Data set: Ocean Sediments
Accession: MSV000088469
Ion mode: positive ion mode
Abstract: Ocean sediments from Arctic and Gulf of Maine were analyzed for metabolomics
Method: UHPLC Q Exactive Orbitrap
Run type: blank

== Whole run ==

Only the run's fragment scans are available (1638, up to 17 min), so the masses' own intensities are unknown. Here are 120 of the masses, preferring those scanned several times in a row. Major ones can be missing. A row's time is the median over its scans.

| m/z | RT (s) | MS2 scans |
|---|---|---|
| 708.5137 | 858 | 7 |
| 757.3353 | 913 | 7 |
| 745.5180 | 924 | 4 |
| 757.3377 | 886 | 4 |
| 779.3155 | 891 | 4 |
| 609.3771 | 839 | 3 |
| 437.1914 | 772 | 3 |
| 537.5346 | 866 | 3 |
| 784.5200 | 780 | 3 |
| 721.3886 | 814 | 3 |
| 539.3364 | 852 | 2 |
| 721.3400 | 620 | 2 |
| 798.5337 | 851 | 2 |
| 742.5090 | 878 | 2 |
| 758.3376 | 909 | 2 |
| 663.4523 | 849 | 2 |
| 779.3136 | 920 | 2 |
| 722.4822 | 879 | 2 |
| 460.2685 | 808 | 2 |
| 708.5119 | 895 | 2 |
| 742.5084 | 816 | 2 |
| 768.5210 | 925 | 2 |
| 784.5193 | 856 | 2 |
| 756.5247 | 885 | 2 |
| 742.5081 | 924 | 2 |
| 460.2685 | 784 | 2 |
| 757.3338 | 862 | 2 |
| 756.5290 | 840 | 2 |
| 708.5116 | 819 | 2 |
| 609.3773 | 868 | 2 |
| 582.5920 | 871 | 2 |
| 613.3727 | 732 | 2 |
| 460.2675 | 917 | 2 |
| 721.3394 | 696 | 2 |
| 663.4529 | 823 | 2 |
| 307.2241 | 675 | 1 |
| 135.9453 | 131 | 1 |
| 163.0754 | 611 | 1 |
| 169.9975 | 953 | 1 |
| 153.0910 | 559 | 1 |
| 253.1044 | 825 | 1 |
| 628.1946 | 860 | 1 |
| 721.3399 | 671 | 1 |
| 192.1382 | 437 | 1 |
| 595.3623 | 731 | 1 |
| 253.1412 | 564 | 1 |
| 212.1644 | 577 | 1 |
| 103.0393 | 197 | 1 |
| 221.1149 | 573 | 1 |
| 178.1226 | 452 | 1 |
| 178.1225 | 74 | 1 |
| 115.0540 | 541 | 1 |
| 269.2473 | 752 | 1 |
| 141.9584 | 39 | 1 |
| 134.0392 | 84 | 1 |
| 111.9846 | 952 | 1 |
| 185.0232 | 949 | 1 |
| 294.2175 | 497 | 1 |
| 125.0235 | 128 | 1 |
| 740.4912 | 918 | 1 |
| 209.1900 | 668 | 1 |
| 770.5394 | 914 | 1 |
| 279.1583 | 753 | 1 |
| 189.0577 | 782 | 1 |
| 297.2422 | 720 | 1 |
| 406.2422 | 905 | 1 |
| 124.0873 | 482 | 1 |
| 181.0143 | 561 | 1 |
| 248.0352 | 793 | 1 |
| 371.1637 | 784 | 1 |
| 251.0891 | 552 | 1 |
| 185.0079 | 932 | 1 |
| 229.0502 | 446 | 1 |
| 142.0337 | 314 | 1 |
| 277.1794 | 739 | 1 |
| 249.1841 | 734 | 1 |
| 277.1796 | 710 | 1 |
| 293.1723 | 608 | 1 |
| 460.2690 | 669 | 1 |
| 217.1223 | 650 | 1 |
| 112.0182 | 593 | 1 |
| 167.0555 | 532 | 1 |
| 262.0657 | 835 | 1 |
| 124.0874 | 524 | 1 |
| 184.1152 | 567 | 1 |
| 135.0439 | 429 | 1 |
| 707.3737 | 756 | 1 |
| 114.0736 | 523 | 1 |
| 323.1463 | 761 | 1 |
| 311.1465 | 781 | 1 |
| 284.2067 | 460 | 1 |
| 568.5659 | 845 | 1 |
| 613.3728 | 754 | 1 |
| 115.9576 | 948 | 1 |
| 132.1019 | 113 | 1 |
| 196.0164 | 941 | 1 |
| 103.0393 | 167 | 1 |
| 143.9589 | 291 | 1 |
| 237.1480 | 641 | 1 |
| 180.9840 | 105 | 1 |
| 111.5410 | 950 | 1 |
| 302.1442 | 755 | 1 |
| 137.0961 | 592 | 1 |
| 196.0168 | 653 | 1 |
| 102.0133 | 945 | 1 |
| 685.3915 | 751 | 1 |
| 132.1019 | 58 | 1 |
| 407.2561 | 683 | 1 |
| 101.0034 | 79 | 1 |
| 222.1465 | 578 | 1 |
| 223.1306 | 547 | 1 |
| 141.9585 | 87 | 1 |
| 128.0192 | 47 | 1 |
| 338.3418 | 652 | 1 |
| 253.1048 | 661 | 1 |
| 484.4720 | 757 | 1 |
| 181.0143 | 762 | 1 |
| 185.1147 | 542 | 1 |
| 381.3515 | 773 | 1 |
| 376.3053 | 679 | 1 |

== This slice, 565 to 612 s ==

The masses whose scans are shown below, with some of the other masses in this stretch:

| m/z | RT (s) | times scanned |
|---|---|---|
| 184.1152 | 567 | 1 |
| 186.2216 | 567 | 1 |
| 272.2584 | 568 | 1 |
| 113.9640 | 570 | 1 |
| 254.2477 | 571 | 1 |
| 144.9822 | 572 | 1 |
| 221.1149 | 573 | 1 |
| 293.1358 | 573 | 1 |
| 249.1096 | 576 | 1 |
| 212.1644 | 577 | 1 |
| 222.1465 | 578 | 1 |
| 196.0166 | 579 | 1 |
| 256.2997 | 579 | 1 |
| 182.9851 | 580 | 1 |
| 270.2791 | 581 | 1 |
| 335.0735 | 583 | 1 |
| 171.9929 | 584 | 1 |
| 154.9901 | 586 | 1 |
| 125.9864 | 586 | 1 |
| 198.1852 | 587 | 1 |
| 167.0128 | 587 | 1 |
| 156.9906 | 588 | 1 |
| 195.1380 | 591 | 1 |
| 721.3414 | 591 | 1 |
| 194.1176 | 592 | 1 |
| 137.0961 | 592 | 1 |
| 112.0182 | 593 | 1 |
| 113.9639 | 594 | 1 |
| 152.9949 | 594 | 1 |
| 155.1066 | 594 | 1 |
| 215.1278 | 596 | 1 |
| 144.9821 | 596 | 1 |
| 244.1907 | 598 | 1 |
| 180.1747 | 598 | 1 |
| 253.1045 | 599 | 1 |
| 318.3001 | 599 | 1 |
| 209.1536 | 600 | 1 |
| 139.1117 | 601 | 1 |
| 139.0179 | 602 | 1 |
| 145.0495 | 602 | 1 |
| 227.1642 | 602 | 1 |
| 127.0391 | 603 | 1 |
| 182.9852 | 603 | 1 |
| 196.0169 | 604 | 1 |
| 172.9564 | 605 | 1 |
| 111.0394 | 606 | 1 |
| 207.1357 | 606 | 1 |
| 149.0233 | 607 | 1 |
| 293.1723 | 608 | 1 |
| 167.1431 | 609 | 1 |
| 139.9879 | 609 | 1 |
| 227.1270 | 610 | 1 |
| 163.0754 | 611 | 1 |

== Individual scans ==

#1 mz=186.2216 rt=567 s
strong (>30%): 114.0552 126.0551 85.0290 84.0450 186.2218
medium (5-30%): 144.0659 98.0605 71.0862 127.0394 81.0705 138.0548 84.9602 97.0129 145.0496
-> The ion is C12H28N+. This scan alone may not settle the call. Much of the strong signal is not assigned to this ion.

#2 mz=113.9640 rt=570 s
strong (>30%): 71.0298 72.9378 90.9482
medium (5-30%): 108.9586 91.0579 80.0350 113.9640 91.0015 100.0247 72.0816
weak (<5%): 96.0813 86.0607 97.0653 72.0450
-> Reads as iron adduct ion (FeC2H4NO+).

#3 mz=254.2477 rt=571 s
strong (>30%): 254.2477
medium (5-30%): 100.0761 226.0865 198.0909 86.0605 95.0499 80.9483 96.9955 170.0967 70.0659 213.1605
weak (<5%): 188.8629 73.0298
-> Likely formula C16H31NO ([M+H]+, ion C16H32NO+).

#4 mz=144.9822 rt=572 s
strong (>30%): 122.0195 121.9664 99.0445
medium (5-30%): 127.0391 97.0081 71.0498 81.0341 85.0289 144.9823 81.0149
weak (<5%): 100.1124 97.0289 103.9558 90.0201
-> No annotation.

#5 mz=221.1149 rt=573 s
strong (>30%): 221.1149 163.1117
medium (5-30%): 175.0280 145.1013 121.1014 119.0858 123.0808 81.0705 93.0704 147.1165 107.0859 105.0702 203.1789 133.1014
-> Tentative composition C11H18NaO3+. The call may need more than this one scan.
Peak assignments:
  221.1149 = C11H18NaO3+ precursor
  163.1117 = C11H15O+
  147.1165 = C11H15+
  145.1013 = C11H13+
  133.1014 = C10H13+
  123.0808 = C8H11O+
  121.1014 = C9H13+
  119.0858 = C9H11+
  107.0859 = C8H11+
  105.0702 = C8H9+
  93.0704 = C7H9+
  81.0705 = C6H9+

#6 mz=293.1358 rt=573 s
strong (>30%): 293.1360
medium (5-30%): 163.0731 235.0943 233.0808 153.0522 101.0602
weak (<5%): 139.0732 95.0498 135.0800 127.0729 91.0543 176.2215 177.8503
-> Tentative composition C14H22NaO5+. The call may need more than this one scan.
Peak assignments:
  293.1360 = C14H22NaO5+ precursor
  235.0943 = C11H16NaO4+
  163.0731 = C8H12NaO2+
  153.0522 = C6H10NaO3+
  139.0732 = C6H12NaO2+
  135.0800 = C9H11O+
  127.0729 = C5H12NaO2+
  101.0602 = C5H9O2+
  95.0498 = C6H7O+
  91.0543 = C7H7+

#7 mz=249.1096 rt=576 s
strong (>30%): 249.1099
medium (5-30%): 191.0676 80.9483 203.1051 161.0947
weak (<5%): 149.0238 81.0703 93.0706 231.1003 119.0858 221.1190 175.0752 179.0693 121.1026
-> Likely formula C12H18O4 ([M+Na]+, ion C12H18NaO4+).
Peak assignments:
  249.1099 = C12H18NaO4+ precursor
  231.1003 = C12H16NaO3+
  203.1051 = C11H16NaO2+
  191.0676 = C9H12NaO3+
  175.0752 = C11H11O2+
  161.0947 = C9H14NaO+
  119.0858 = C9H11+
  93.0706 = C7H9+
  81.0703 = C6H9+

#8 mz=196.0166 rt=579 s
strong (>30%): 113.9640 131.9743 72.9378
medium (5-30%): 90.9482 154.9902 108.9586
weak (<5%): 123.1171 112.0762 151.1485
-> Likely inorganic or metal-containing ion.

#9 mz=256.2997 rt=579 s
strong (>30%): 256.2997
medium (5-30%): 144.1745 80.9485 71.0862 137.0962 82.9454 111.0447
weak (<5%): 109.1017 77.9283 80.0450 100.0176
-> The ion is C17H38N+.

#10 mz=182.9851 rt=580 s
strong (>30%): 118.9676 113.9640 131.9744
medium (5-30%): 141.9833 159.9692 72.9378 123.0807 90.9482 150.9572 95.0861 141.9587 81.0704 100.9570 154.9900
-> Likely inorganic or metal-containing ion.

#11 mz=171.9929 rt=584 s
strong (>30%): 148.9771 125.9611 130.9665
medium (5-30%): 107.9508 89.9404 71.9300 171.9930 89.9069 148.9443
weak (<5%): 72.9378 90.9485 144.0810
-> Likely inorganic or metal-containing ion.

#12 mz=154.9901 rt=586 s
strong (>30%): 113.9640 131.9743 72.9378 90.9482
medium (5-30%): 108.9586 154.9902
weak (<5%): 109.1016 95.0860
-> Likely inorganic or metal-containing ion.

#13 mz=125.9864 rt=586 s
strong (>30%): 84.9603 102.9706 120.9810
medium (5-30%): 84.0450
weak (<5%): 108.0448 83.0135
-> Reads as calcium adduct ion (CaC3H4NO2+).

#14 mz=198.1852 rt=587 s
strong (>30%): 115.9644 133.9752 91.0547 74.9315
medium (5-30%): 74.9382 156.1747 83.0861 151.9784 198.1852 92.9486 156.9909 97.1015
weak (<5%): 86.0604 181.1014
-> Tentative composition C12H24NO+. The call may need more than this one scan. Much of the strong signal is not assigned to this ion.

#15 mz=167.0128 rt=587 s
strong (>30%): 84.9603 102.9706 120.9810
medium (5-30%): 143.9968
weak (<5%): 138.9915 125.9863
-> Likely inorganic or metal-containing ion.

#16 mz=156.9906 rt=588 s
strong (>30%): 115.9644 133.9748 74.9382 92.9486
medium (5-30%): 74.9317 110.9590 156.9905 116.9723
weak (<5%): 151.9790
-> Likely inorganic or metal-containing ion.

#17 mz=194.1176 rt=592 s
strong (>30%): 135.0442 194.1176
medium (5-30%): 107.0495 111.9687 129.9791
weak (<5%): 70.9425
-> Tentatively (4-carboxyphenyl)methyl-trimethylazanium, C[N+](C)(C)Cc1ccc(C(=O)O)cc1 or a related isomer (C11H16NO2, [M]+).
Peak assignments:
  194.1176 = C11H16NO2+ precursor
  135.0442 = C8H7O2+
  107.0495 = C7H7O+
Ranked candidates for C11H16NO2 [M]+:
  (4-carboxyphenyl)methyl-trimethylazanium, C[N+](C)(C)Cc1ccc(C(=O)O)cc1 0.48
  (3-carboxyphenyl)methyl-trimethylazanium, C[N+](C)(C)Cc1cccc(C(=O)O)c1 0.06
  something else 0.46

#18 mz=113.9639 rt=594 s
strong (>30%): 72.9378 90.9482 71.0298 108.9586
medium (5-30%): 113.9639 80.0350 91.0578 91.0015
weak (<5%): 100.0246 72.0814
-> Reads as iron adduct ion (FeC2H4NO+).

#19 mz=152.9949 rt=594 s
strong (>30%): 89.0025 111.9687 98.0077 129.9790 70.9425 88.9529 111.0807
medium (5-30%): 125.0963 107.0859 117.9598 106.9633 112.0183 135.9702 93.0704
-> Unassigned.

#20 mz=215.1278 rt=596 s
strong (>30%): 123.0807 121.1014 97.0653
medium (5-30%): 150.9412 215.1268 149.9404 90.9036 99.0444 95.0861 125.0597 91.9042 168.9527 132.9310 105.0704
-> Tentative composition C11H19O4+.
Peak assignments:
  215.1268 = C11H19O4+ precursor
  125.0597 = C7H9O2+
  123.0807 = C8H11O+
  121.1014 = C9H13+
  105.0704 = C8H9+
  99.0444 = C5H7O2+
  97.0653 = C6H9O+
  95.0861 = C7H11+

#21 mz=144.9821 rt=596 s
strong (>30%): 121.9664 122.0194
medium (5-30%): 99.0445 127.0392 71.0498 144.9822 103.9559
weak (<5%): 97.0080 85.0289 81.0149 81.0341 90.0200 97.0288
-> Likely inorganic or metal-containing ion.

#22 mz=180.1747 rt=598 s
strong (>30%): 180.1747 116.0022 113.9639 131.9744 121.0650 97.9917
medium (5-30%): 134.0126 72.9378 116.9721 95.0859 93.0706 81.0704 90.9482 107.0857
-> Tentative composition C12H22N+. The call may need more than this one scan. Much of the strong signal is not assigned to this ion.

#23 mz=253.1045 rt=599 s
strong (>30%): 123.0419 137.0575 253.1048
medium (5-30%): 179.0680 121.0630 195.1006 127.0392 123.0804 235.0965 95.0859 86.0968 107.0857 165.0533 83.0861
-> Tentative composition C11H18NaO5+.
Peak assignments:
  253.1048 = C11H18NaO5+ precursor
  195.1006 = C9H16NaO3+
  179.0680 = C8H12NaO3+
  165.0533 = C7H10NaO3+
  137.0575 = C6H10NaO2+
  127.0392 = C6H7O3+
  123.0804 = C8H11O+
  123.0419 = C5H8NaO2+
  121.0630 = C6H10NaO+
  107.0857 = C8H11+
  95.0859 = C7H11+
  83.0861 = C6H11+

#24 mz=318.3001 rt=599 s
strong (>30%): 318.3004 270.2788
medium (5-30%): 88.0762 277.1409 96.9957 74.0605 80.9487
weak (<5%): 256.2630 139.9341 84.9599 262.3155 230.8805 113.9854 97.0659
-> Likely formula C18H39NO3 ([M+H]+, ion C18H40NO3+).
Peak assignments:
  318.3004 = C18H40NO3+ precursor
  270.2788 = C17H36NO+
  97.0659 = C6H9O+
  88.0762 = C4H10NO+
  74.0605 = C3H8NO+

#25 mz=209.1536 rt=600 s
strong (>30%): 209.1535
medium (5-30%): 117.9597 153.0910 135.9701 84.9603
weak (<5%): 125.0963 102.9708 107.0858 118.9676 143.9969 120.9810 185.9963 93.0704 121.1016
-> Likely formula C13H20O2 ([M+H]+, ion C13H21O2+).

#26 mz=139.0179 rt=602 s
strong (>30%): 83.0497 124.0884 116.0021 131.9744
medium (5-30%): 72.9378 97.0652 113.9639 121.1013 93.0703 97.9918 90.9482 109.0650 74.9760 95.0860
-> No confident match or formula.

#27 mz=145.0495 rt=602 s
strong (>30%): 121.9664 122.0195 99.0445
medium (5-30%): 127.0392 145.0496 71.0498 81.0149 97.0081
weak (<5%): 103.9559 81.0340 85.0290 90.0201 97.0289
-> The ion is C6H9O4+. Much of the strong signal is not assigned to this ion.

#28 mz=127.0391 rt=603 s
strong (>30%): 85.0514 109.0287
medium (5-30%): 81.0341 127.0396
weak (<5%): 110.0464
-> The ion is C6H7O3+.

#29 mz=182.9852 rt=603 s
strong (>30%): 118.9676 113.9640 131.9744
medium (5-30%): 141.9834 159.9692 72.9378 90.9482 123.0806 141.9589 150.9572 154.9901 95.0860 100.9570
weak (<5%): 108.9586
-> Likely inorganic or metal-containing ion.

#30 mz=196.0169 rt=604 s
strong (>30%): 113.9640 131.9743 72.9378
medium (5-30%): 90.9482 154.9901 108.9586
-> Likely inorganic or metal-containing ion.

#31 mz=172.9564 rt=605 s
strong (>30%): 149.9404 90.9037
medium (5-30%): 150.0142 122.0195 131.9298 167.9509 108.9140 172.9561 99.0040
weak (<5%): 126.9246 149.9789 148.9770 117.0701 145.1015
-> Reads as iron adduct ion (FeC4H6N2Cl+).

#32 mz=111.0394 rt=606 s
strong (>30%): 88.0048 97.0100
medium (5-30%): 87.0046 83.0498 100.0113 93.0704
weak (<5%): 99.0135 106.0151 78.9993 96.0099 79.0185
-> No annotation.

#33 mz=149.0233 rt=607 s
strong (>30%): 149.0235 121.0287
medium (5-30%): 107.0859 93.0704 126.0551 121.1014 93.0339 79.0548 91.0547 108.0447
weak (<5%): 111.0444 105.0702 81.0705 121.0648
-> The ion is C8H5O3+.

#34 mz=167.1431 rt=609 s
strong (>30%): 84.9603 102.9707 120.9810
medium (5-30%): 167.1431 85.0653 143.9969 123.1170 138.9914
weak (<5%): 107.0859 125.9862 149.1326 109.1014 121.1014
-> The ion is C11H19O+. Much of the strong signal is not assigned to this ion.

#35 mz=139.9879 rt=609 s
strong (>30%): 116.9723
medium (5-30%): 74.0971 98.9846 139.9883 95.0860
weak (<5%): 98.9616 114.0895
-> Likely inorganic or metal-containing ion.

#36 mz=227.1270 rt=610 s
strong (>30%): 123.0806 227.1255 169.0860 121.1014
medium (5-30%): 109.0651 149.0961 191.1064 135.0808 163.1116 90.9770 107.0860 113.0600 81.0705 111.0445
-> Likely formula C12H18O4 ([M+H]+, ion C12H19O4+).
Peak assignments:
  191.1064 = C12H15O2+
  169.0860 = C9H13O3+
  163.1116 = C11H15O+
  149.0961 = C10H13O+
  135.0808 = C9H11O+
  123.0806 = C8H11O+
  121.1014 = C9H13+
  113.0600 = C6H9O2+
  111.0445 = C6H7O2+
  109.0651 = C7H9O+
  107.0860 = C8H11+
  81.0705 = C6H9+

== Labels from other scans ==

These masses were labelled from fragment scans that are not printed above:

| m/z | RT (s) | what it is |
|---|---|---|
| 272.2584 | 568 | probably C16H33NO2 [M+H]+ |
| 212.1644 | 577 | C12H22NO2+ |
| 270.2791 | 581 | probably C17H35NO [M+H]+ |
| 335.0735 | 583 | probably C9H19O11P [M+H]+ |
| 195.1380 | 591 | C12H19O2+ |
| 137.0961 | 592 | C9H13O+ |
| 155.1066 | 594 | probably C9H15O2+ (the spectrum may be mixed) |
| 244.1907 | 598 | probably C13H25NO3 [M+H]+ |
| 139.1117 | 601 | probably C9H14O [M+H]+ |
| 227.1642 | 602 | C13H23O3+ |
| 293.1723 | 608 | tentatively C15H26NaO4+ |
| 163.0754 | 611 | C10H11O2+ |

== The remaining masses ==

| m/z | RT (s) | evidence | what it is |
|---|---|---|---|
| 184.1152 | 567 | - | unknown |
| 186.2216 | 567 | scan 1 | probably C12H28N+ (the spectrum may be mixed) |
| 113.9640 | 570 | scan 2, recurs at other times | probably an iron adduct ion (perhaps background, or a peak's tail) |
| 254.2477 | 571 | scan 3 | probably C16H31NO [M+H]+ |
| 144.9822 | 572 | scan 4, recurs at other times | unknown (perhaps background, or a peak's tail) |
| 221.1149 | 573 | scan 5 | tentatively C11H18NaO3+ |
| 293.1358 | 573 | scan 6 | tentatively C14H22NaO5+ |
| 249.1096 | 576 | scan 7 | probably C12H18O4 [M+Na]+ |
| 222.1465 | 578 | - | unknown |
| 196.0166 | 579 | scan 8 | probably an inorganic or metal-containing ion |
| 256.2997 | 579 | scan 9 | probably C17H38N+ |
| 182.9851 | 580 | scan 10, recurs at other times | probably an inorganic or metal-containing ion (perhaps background, or a peak's tail) |
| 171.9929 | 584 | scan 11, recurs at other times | probably an inorganic or metal-containing ion (perhaps background, or a peak's tail) |
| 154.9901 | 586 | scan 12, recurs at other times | probably an inorganic or metal-containing ion (perhaps background, or a peak's tail) |
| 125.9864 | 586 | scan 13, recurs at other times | probably a calcium adduct ion (perhaps background, or a peak's tail) |
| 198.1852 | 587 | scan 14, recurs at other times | tentatively C12H24NO+ (the spectrum may be mixed) (perhaps background, or a peak's tail) |
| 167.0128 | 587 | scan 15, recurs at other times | probably an inorganic or metal-containing ion (perhaps background, or a peak's tail) |
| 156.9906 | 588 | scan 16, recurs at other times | probably an inorganic or metal-containing ion (perhaps background, or a peak's tail) |
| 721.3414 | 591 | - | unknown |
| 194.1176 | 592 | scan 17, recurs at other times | tentatively (4-carboxyphenyl)methyl-trimethylazanium or an isomer, C11H16NO2 [M]+, usually a lab contaminant (perhaps background, or a peak's tail) |
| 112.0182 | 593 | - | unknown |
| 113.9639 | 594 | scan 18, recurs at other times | probably an iron adduct ion (perhaps background, or a peak's tail) |
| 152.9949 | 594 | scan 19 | unknown |
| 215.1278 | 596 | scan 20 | tentatively C11H19O4+ |
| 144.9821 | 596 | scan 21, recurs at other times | probably an inorganic or metal-containing ion (perhaps background, or a peak's tail) |
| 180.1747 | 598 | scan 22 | tentatively C12H22N+ (the spectrum may be mixed) |
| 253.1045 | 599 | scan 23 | tentatively C11H18NaO5+ |
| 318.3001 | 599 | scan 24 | probably C18H39NO3 [M+H]+ |
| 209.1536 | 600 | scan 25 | probably C13H20O2 [M+H]+ |
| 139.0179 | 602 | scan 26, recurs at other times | unknown (perhaps background, or a peak's tail) |
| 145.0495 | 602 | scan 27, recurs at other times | probably C6H9O4+ (the spectrum may be mixed) (perhaps background, or a peak's tail) |
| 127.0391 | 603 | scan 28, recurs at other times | probably C6H7O3+ (perhaps background, or a peak's tail) |
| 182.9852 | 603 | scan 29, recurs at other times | probably an inorganic or metal-containing ion (perhaps background, or a peak's tail) |
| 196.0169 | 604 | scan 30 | probably an inorganic or metal-containing ion |
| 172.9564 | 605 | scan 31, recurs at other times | probably an iron adduct ion (perhaps background, or a peak's tail) |
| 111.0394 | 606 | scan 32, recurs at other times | unknown (perhaps background, or a peak's tail) |
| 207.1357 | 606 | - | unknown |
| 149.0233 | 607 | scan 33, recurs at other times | probably C8H5O3+ (perhaps background, or a peak's tail) |
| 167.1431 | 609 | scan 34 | probably C11H19O+ (the spectrum may be mixed) |
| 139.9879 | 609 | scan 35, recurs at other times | probably an inorganic or metal-containing ion (perhaps background, or a peak's tail) |
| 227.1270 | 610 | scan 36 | probably C12H18O4 [M+H]+ |